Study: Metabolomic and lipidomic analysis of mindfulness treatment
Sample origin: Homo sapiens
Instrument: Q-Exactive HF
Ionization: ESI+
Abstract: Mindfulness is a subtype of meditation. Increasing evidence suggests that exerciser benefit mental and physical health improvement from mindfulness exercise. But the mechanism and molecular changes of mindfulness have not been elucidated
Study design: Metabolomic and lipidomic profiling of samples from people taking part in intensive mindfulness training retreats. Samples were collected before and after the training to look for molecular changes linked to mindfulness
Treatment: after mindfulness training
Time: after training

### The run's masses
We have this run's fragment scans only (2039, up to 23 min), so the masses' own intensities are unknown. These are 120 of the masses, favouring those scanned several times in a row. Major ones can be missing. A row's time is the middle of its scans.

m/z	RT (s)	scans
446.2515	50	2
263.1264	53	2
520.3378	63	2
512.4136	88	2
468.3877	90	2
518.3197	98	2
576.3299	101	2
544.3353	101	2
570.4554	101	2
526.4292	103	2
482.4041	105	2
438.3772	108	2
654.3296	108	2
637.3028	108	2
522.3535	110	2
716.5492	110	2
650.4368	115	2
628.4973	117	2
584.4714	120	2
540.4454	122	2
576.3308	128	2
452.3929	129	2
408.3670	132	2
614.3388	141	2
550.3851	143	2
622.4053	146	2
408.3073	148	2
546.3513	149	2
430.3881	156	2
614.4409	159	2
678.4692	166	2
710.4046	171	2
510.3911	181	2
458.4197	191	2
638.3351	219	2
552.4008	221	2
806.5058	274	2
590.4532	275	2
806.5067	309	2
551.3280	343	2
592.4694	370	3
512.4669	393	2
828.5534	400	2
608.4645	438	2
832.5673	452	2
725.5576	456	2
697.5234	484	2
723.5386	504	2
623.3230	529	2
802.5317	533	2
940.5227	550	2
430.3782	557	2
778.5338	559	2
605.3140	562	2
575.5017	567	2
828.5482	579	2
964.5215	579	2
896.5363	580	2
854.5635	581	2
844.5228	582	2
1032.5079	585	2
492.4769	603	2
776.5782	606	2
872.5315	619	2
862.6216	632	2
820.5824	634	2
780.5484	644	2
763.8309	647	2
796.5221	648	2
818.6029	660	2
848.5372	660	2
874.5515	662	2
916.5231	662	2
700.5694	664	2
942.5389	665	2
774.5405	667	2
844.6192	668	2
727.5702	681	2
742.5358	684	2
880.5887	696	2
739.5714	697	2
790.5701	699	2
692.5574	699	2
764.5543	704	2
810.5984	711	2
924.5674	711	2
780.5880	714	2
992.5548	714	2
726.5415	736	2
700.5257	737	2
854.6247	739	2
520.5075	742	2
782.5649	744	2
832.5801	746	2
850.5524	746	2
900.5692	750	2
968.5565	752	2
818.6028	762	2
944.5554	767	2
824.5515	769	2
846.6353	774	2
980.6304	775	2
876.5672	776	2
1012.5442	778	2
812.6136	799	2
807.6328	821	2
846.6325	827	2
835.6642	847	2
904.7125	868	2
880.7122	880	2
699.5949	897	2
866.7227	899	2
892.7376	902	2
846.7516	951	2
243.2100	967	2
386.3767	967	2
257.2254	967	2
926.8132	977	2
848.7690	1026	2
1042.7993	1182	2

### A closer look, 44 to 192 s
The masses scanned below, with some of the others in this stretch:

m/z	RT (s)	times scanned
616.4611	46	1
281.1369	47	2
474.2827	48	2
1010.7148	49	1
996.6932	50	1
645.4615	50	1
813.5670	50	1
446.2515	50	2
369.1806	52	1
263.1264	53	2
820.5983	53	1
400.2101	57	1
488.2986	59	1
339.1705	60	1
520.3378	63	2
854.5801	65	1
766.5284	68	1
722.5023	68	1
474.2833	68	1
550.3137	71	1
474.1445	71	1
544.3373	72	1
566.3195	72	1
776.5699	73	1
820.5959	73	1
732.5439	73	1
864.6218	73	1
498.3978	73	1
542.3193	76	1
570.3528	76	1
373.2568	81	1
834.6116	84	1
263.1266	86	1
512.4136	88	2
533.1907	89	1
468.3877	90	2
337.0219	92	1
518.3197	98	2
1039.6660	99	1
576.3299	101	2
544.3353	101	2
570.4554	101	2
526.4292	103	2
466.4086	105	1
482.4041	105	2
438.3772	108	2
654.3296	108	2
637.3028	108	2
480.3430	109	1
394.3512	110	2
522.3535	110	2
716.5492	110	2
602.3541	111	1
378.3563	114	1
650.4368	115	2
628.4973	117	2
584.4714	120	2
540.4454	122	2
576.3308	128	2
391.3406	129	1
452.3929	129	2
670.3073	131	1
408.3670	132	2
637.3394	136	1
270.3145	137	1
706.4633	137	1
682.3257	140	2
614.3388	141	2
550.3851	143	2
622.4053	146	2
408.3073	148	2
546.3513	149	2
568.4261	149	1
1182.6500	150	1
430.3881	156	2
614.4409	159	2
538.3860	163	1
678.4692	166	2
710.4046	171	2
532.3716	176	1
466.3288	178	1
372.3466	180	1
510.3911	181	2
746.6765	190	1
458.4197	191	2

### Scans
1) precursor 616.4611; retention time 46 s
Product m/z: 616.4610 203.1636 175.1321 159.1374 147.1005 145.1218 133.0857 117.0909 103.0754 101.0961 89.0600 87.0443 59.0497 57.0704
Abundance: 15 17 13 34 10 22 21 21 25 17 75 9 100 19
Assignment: [M+NH4]+ of C30H62O11; a weak lead is CCCCCCCCCCOCCOCCOCCOCCOCCOCCOCCOCCOCCOCCO or something close to it. Class: Organooxygen compounds.
Fragment ions:
616.4610 precursor
203.1636 C11H23O3+
175.1321 C9H19O3+
159.1374 C9H19O2+
145.1218 C8H17O2+
133.0857 C6H13O3+
117.0909 C6H13O2+
103.0754 C5H11O2+
101.0961 C6H13O+
89.0600 C4H9O2+
87.0443 C4H7O2+
59.0497 C3H7O+
57.0704 C4H9+

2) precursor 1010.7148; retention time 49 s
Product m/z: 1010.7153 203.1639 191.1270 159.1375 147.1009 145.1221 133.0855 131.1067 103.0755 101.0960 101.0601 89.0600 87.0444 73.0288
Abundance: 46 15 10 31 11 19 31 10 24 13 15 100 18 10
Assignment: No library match. No formula scored well. Fragments with one fitting formula: 103.0755 C5H11O2+, 101.0601 C5H9O2+, 89.0600 C4H9O2+, 87.0444 C4H7O2+, 73.0288 C3H5O2+. Commonly read as 89.0600 (polyethylene glycol unit), though other structures fit.

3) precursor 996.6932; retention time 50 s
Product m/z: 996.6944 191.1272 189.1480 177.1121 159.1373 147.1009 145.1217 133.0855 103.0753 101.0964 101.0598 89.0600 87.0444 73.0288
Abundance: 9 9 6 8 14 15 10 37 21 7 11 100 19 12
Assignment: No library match. No formula scored well. Fragments with one fitting formula: 101.0964 C6H13O+, 101.0598 C5H9O2+, 89.0600 C4H9O2+, 87.0444 C4H7O2+, 73.0288 C3H5O2+. Commonly read as 89.0600 (polyethylene glycol unit), though other structures fit.

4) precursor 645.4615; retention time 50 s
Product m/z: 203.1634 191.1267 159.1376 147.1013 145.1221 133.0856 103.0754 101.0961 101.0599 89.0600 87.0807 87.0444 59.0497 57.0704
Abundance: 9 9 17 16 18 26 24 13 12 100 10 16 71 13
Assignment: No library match. No formula scored well. Fragments with one fitting formula: 103.0754 C5H11O2+, 101.0599 C5H9O2+, 89.0600 C4H9O2+, 87.0807 C5H11O+, 87.0444 C4H7O2+, 59.0497 C3H7O+, 57.0704 C4H9+. Commonly read as 89.0600 (polyethylene glycol unit), though other structures fit.

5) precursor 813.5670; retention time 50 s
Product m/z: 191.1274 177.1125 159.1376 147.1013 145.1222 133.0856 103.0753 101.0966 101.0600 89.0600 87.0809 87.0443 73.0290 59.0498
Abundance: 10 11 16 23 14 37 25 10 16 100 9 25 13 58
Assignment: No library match. No formula scored well. Fragments with one fitting formula: 101.0966 C6H13O+, 101.0600 C5H9O2+, 89.0600 C4H9O2+, 87.0809 C5H11O+, 87.0443 C4H7O2+, 73.0290 C3H5O2+, 59.0498 C3H7O+. Commonly read as 89.0600 (polyethylene glycol unit), though other structures fit.

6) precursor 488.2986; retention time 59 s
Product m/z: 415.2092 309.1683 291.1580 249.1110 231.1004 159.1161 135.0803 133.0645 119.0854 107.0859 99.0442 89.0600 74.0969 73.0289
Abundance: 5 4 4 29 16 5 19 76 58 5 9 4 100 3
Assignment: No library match. No formula scored well. Fragments with one fitting formula: 119.0854 C9H11+, 107.0859 C8H11+, 99.0442 C5H7O2+, 74.0969 C4H12N+.

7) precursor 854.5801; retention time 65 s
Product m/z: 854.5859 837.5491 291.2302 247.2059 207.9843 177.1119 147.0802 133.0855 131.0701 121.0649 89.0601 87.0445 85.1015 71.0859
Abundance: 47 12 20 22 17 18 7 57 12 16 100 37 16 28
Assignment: [M+NH4]+ of C43H80O15; a weak lead is CCCCCCCCCc1ccc(OCCOCCOCCOCCOCCOCCOCCOCCOCCOCCOCCOCCOCCOCCO)cc1 or something close to it.
Fragment ions:
854.5859 precursor
247.2059 C17H27O+
207.9843 C5H4O9+•
177.1119 C8H17O4+
147.0802 C10H11O+
133.0855 C6H13O3+
131.0701 C6H11O3+
121.0649 C8H9O+
89.0601 C4H9O2+
87.0445 C4H7O2+
85.1015 C6H13+
71.0859 C5H11+
Possible structures for C43H80O15 [M+NH4]+ (probability):
CCCCCCCCCc1ccc(OCCOCCOCCOCCOCCOCCOCCOCCOCCOCCOCCOCCOCCOCCO)cc1 33%
CCC(C)CCC(CC)c1ccc(OCCOCCOCCOCCOCCOCCOCCOCCOCCOCCOCCOCCOCCOCCO)cc1 6%
CCCCCCC(C)(C)c1ccc(OCCOCCOCCOCCOCCOCCOCCOCCOCCOCCOCCOCCOCCOCCO)cc1 4%
not listed 57%

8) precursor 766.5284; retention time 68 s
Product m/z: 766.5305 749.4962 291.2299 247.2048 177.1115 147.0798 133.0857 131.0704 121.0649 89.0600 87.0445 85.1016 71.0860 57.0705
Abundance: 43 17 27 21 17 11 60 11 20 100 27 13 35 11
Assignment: [M+NH4]+ of C39H72O13; a weak lead is CCCCCCCCCc1ccc(OCCOCCOCCOCCOCCOCCOCCOCCOCCOCCOCCOCCO)cc1 or something close to it. Class: Phenol ethers.
Fragment ions:
766.5305 precursor
247.2048 C17H27O+
177.1115 C8H17O4+
147.0798 C10H11O+
133.0857 C6H13O3+
131.0704 C6H11O3+
121.0649 C8H9O+
89.0600 C4H9O2+
87.0445 C4H7O2+
85.1016 C6H13+
71.0860 C5H11+
57.0705 C4H9+
Possible structures for C39H72O13 [M+NH4]+ (probability):
CCCCCCCCCc1ccc(OCCOCCOCCOCCOCCOCCOCCOCCOCCOCCOCCOCCO)cc1 34%
CCCCCCC(C)(C)c1ccc(OCCOCCOCCOCCOCCOCCOCCOCCOCCOCCOCCOCCO)cc1 10%
CCC(C)CCC(CC)c1ccc(OCCOCCOCCOCCOCCOCCOCCOCCOCCOCCOCCOCCO)cc1 6%
CCCCC(CCCC)c1ccc(OCCOCCOCCOCCOCCOCCOCCOCCOCCOCCOCCOCCO)cc1 3%
not listed 47%

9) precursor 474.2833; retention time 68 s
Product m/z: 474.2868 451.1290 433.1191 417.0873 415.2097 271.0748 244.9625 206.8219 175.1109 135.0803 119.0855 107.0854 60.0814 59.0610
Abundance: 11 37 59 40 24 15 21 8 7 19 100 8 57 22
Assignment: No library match. No formula scored well. Fragments with one fitting formula: 119.0855 C9H11+, 107.0854 C8H11+, 60.0814 C3H10N+, 59.0610 C2H7N2+.

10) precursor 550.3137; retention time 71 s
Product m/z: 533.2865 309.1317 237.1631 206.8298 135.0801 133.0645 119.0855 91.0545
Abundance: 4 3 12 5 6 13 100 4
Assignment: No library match. Ranked ion formulas (unconfirmed): C26H49NO9P+, score 0.61. Assuming C26H49NO9P+: fragment formulas: 237.1631 C18H21+, 135.0801 C9H11O+, 133.0645 C9H9O+, 119.0855 C9H11+.

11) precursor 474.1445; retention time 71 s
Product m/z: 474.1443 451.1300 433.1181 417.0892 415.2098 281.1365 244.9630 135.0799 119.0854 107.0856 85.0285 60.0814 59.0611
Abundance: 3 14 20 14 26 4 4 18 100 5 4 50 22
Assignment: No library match. Ranked ion formulas (unconfirmed): C24H25N3NaO4S+, score 0.08. Fragments with one fitting formula: 119.0854 C9H11+, 60.0814 C3H10N+, 59.0611 C2H7N2+.

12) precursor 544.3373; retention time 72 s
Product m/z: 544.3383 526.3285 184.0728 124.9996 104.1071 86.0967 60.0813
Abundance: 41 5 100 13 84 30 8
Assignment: Fragments are those of a lysophosphatidylcholine. Mass fits LPC 20:4, C28H50NO7P, as [M+H]+.
Fragment ions:
544.3383 precursor
526.3285 C28H49NO6P+
184.0728 C5H15NO4P+
124.9996 C2H6O4P+
104.1071 C5H14NO+
86.0967 C5H12N+
60.0813 C3H10N+

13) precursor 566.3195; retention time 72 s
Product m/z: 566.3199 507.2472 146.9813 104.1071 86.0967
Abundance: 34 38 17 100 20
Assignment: Appears at about the same time as scan 12, and the two masses fit one molecule, C28H50NO7P, as [M+H]+ there and [M+Na]+ here. Tentatively the lipid LPC 20:4 (C28H50NO7P, [M+Na]+).
Fragment ions:
566.3199 precursor
507.2472 C25H41NaO7P+
146.9813 C2H5NaO4P+
104.1071 C5H14NO+
86.0967 C5H12N+

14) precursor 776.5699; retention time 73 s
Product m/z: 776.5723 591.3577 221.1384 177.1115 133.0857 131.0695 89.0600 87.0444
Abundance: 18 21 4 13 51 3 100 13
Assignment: Tentative composition C38H82NO14+. Class: Organooxygen compounds.
Fragment ions:
776.5723 precursor
591.3577 C26H55O14+
177.1115 C8H17O4+
133.0857 C6H13O3+
89.0600 C4H9O2+
87.0444 C4H7O2+
Possible structures for C38H78O14 [M+NH4]+ (probability):
CCCCCCCCCCCCOCCOCCOCCOCCOCCOCCOCCOCCOCCOCCOCCOCCOCCO 42%
not listed 58%

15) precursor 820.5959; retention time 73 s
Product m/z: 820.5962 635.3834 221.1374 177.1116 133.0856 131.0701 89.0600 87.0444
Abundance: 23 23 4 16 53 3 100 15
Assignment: Tentative composition C40H86NO15+. The call may need more than this one scan.
Fragment ions:
820.5962 precursor
635.3834 C28H59O15+
177.1116 C8H17O4+
133.0856 C6H13O3+
89.0600 C4H9O2+
87.0444 C4H7O2+

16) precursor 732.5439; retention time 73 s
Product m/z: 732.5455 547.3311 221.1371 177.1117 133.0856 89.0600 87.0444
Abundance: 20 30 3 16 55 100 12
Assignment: [M+NH4]+ of C36H74O13; a weak lead is CCCCCCCCCCCCOCCOCCOCCOCCOCCOCCOCCOCCOCCOCCOCCOCCO or something close to it. Class: Organooxygen compounds.
Fragment ions:
732.5455 precursor
547.3311 C24H51O13+
177.1117 C8H17O4+
133.0856 C6H13O3+
89.0600 C4H9O2+
87.0444 C4H7O2+

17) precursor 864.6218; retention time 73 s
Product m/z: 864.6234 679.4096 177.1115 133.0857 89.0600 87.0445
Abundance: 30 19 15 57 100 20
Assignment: [M+NH4]+ of C42H86O16; a weak lead is CCCCCCCCCCCCOCCOCCOCCOCCOCCOCCOCCOCCOCCOCCOCCOCCOCCOCCOCCO or something close to it.
Fragment ions:
864.6234 precursor
679.4096 C30H63O16+
177.1115 C8H17O4+
133.0857 C6H13O3+
89.0600 C4H9O2+
87.0445 C4H7O2+

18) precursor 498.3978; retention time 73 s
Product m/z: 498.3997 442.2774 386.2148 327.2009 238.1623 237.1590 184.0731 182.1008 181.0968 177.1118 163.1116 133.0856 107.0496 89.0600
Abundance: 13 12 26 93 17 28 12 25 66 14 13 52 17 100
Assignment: Tentative composition C25H56NO8+.
Fragment ions:
498.3997 precursor
327.2009 C14H31O8+
177.1118 C8H17O4+
163.1116 C11H15O+
133.0856 C6H13O3+
107.0496 C7H7O+
89.0600 C4H9O2+

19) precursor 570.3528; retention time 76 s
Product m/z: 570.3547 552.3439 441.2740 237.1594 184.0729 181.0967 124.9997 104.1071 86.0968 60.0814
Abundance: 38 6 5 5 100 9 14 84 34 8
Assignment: The ion is C30H53NO7P+.
Fragment ions:
570.3547 precursor
552.3439 C30H51NO6P+
184.0729 C5H15NO4P+
124.9997 C2H6O4P+
104.1071 C5H14NO+
86.0968 C5H12N+
60.0814 C3H10N+

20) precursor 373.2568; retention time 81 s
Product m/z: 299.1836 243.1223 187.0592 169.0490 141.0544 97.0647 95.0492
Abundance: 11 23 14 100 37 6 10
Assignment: Likely formula C20H36O6 ([M+H]+, ion C20H37O6+).
Fragment ions:
243.1223 C12H19O5+
169.0490 C8H9O4+
141.0544 C7H9O3+
97.0647 C6H9O+
95.0492 C6H7O+

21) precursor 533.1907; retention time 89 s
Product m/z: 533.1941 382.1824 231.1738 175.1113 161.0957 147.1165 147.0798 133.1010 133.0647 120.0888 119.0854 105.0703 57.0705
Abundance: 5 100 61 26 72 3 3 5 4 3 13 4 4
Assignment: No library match. Ranked ion formulas (unconfirmed): C29H29N2O8+, score 0.19. Fragments with one fitting formula: 119.0854 C9H11+.

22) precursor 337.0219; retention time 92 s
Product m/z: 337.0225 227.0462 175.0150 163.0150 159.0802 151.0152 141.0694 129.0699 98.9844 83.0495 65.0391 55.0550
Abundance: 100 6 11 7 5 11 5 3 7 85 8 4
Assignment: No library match. Ranked ion formulas (unconfirmed): C11H15O8P2+, score 0.27. Fragments with one fitting formula: 83.0495 C5H7O+, 65.0391 C5H5+.

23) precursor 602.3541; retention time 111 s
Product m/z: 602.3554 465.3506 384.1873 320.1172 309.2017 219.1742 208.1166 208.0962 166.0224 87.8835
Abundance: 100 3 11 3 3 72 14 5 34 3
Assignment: [M+Na]+ of C34H49N3O5, probably Cn1c(=O)n(Cc2cc(C(C)(C)C)c(O)c(C(C)(C)C)c2)c(=O)n(Cc2cc(C(C)(C)C)c(O)c(C(C)(C)C)c2)c1=O. Class: Benzene and substituted derivatives.
Fragment ions:
602.3554 precursor
219.1742 C15H23O+ (*Cc1cc(C(C)(C)C)c(O)c(C(C)(C)C)c1)
208.0962 C11H14NO3+
166.0224 C4H5N3NaO3+
Possible structures for C34H49N3O5 [M+Na]+ (probability):
Cn1c(=O)n(Cc2cc(C(C)(C)C)c(O)c(C(C)(C)C)c2)c(=O)n(Cc2cc(C(C)(C)C)c(O)c(C(C)(C)C)c2)c1=O 74%
not listed 26%

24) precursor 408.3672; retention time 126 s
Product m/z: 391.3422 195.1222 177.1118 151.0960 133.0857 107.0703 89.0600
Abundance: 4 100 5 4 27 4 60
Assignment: [M+NH4]+ of C22H46O5; a weak lead is 2-[2-[2-(2-tetradecoxyethoxy)ethoxy]ethoxy]ethanol, CCCCCCCCCCCCCCOCCOCCOCCOCCO or something close to it. Class: Organooxygen compounds.
Fragment ions:
195.1222 C8H19O5+
151.0960 C6H15O4+
107.0703 C4H11O3+

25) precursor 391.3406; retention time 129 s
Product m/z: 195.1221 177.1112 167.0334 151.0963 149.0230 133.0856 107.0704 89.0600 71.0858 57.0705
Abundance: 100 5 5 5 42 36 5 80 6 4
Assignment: Elutes with scan 24, and together they fit one molecule, C22H46O5, as [M+NH4]+ there and [M+H]+ here. Likely 2-[2-[2-(2-tetradecoxyethoxy)ethoxy]ethoxy]ethanol, CCCCCCCCCCCCCCOCCOCCOCCOCCO or a close isomer (C22H46O5, [M+H]+). Class: Organooxygen compounds.
Fragment ions:
195.1221 C8H19O5+
151.0963 C6H15O4+
107.0704 C4H11O3+
71.0858 C5H11+
57.0705 C4H9+

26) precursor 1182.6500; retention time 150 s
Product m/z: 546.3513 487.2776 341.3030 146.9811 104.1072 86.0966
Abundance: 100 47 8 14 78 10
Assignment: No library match. No formula scored well. Fragments with one fitting formula: 104.1072 C5H14NO+, 86.0966 C5H12N+. Commonly read as 104.1072 (choline), though other structures fit.

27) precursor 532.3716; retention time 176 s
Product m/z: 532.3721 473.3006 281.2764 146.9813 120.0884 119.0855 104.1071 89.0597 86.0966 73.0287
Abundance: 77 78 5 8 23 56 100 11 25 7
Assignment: Probably LPC O-18:0, C26H56NO6P, as [M+Na]+.
Fragment ions:
532.3721 precursor
473.3006 C23H47NaO6P+
146.9813 C2H5NaO4P+
119.0855 C9H11+
104.1071 C5H14NO+
86.0966 C5H12N+
73.0287 C3H5O2+

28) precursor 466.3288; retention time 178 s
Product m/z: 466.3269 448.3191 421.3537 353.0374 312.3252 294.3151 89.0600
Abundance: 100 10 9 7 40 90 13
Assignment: Likely formula C23H48NO6P ([M+H]+, ion C23H49NO6P+). Class: Glycerophospholipids.
Fragment ions:
466.3269 precursor
448.3191 C23H47NO5P+
312.3252 C20H42NO+
294.3151 C20H40N+
Possible structures for C23H48NO6P [M+H]+ (probability):
CCCCCCCCC=CCCCCCCCCC(CN)OP(=O)(O)OCC(O)CO 4%
CCCCCCCCC=CCCCCCCCCNCCOP(=O)(O)OCC(O)CO (in silico) 4%
not listed 92%

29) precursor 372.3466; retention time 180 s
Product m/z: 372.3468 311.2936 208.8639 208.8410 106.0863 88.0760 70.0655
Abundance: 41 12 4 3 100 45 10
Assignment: Likely N,N-bis(2-hydroxyethyl)octadecanamide, CCCCCCCCCCCCCCCCCC(=O)N(CCO)CCO or a close isomer (C22H45NO3, [M+H]+). Class: Fatty Acyls.
Fragment ions:
372.3468 precursor
311.2936 C20H39O2+
106.0863 C4H12NO2+
88.0760 C4H10NO+
70.0655 C4H8N+

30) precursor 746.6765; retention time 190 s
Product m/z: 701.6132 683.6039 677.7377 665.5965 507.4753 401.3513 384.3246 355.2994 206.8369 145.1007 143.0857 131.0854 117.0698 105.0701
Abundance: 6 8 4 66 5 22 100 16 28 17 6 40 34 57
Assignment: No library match. No formula scored well. Fragments with one fitting formula: 145.1007 C11H13+, 143.0857 C11H11+, 131.0854 C10H11+, 117.0698 C9H9+, 105.0701 C8H9+.

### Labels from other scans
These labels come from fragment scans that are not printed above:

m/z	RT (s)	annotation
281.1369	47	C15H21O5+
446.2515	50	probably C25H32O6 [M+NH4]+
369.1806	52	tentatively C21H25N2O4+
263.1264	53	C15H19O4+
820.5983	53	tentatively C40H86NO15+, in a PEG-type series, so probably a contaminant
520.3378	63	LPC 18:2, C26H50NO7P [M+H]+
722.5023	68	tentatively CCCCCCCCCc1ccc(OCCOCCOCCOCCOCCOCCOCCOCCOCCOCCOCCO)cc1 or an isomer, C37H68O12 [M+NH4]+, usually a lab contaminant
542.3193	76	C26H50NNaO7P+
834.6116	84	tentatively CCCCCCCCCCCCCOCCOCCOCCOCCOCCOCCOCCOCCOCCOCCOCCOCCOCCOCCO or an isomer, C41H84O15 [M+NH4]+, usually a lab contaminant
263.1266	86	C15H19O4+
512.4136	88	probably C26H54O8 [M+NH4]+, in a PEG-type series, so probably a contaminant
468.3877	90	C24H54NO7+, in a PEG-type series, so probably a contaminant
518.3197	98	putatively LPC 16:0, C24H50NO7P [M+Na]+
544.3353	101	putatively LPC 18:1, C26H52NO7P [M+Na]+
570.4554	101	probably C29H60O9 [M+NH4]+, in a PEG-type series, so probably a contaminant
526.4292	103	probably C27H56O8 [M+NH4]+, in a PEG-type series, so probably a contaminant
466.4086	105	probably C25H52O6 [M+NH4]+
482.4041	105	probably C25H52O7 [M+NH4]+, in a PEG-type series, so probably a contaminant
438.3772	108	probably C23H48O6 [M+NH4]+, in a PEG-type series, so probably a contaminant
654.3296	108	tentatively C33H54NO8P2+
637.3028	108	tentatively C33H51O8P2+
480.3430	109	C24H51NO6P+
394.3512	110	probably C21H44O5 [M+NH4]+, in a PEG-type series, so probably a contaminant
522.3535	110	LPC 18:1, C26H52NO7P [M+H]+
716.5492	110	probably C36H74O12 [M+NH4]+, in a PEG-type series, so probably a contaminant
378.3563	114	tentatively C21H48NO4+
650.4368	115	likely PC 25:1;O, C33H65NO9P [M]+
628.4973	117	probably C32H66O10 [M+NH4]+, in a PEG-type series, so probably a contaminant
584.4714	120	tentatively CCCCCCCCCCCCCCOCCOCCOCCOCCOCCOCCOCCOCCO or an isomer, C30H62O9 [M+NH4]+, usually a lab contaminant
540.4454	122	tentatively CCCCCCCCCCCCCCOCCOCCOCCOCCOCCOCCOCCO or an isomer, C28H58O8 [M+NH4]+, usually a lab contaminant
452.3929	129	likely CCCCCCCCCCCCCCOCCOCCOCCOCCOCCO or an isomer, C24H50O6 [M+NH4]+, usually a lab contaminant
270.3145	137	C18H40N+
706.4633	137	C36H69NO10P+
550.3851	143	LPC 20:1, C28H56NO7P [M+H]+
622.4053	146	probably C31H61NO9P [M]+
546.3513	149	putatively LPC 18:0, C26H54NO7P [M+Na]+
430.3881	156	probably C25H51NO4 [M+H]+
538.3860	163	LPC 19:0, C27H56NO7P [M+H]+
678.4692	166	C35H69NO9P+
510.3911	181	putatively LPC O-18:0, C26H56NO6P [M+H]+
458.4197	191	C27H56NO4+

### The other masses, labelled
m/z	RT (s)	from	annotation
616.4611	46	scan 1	tentatively CCCCCCCCCCOCCOCCOCCOCCOCCOCCOCCOCCOCCOCCO or an isomer, C30H62O11 [M+NH4]+, usually a lab contaminant
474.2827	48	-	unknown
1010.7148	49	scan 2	unknown
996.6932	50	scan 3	unknown
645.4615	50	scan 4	unknown
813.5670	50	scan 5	unknown
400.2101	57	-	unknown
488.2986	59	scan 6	unknown
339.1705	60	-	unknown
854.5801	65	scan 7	tentatively CCCCCCCCCc1ccc(OCCOCCOCCOCCOCCOCCOCCOCCOCCOCCOCCOCCOCCOCCO)cc1 or an isomer, C43H80O15 [M+NH4]+, usually a lab contaminant
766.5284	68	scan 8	tentatively CCCCCCCCCc1ccc(OCCOCCOCCOCCOCCOCCOCCOCCOCCOCCOCCOCCO)cc1 or an isomer, C39H72O13 [M+NH4]+, usually a lab contaminant
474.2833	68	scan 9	unknown
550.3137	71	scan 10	unknown
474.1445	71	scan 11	unknown
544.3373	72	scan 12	LPC 20:4, C28H50NO7P [M+H]+
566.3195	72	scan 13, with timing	probably [M+Na]+ of the molecule that gives 544.3373 (LPC 20:4)
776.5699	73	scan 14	tentatively C38H82NO14+, in a PEG-type series, so probably a contaminant
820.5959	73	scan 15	tentatively C40H86NO15+, in a PEG-type series, so probably a contaminant
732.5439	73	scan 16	tentatively CCCCCCCCCCCCOCCOCCOCCOCCOCCOCCOCCOCCOCCOCCOCCOCCO or an isomer, C36H74O13 [M+NH4]+, usually a lab contaminant
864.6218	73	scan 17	tentatively CCCCCCCCCCCCOCCOCCOCCOCCOCCOCCOCCOCCOCCOCCOCCOCCOCCOCCOCCO or an isomer, C42H86O16 [M+NH4]+, usually a lab contaminant
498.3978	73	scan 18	tentatively C25H56NO8+
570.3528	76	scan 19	C30H53NO7P+
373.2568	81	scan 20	probably C20H36O6 [M+H]+
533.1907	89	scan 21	unknown
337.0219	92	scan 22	unknown
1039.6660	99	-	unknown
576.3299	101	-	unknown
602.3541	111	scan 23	likely Cn1c(=O)n(Cc2cc(C(C)(C)C)c(O)c(C(C)(C)C)c2)c(=O)n(Cc2cc(C(C)(C)C)c(O)c(C(C)(C)C)c2)c1=O, C34H49N3O5 [M+Na]+, usually a lab contaminant
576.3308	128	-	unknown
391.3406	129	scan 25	likely 2-[2-[2-(2-tetradecoxyethoxy)ethoxy]ethoxy]ethanol or an isomer, C22H46O5 [M+H]+, usually a lab contaminant
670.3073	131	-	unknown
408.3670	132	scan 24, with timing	probably [M+NH4]+ of the molecule that gives 391.3406 (C22H46O5), usually a lab contaminant
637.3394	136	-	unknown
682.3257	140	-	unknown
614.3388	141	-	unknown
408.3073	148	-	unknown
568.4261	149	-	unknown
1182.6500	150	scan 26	unknown
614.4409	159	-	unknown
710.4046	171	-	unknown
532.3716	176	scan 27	likely LPC O-18:0, C26H56NO6P [M+Na]+
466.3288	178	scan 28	probably C23H48NO6P [M+H]+
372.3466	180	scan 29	likely N,N-bis(2-hydroxyethyl)octadecanamide or an isomer, C22H45NO3 [M+H]+, usually a lab contaminant
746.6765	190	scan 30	unknown

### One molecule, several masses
- At 72 s, 2 masses probably come from one molecule, LPC 20:4 (C28H50NO7P): 544.3373 [M+H]+ and 566.3195 [M+Na]+.
- At 129 s, 2 masses probably come from one molecule, likely 2-[2-[2-(2-tetradecoxyethoxy)ethoxy]ethoxy]ethanol or an isomer (C22H46O5), usually a lab contaminant: 391.3406 [M+H]+ and 408.3670 [M+NH4]+.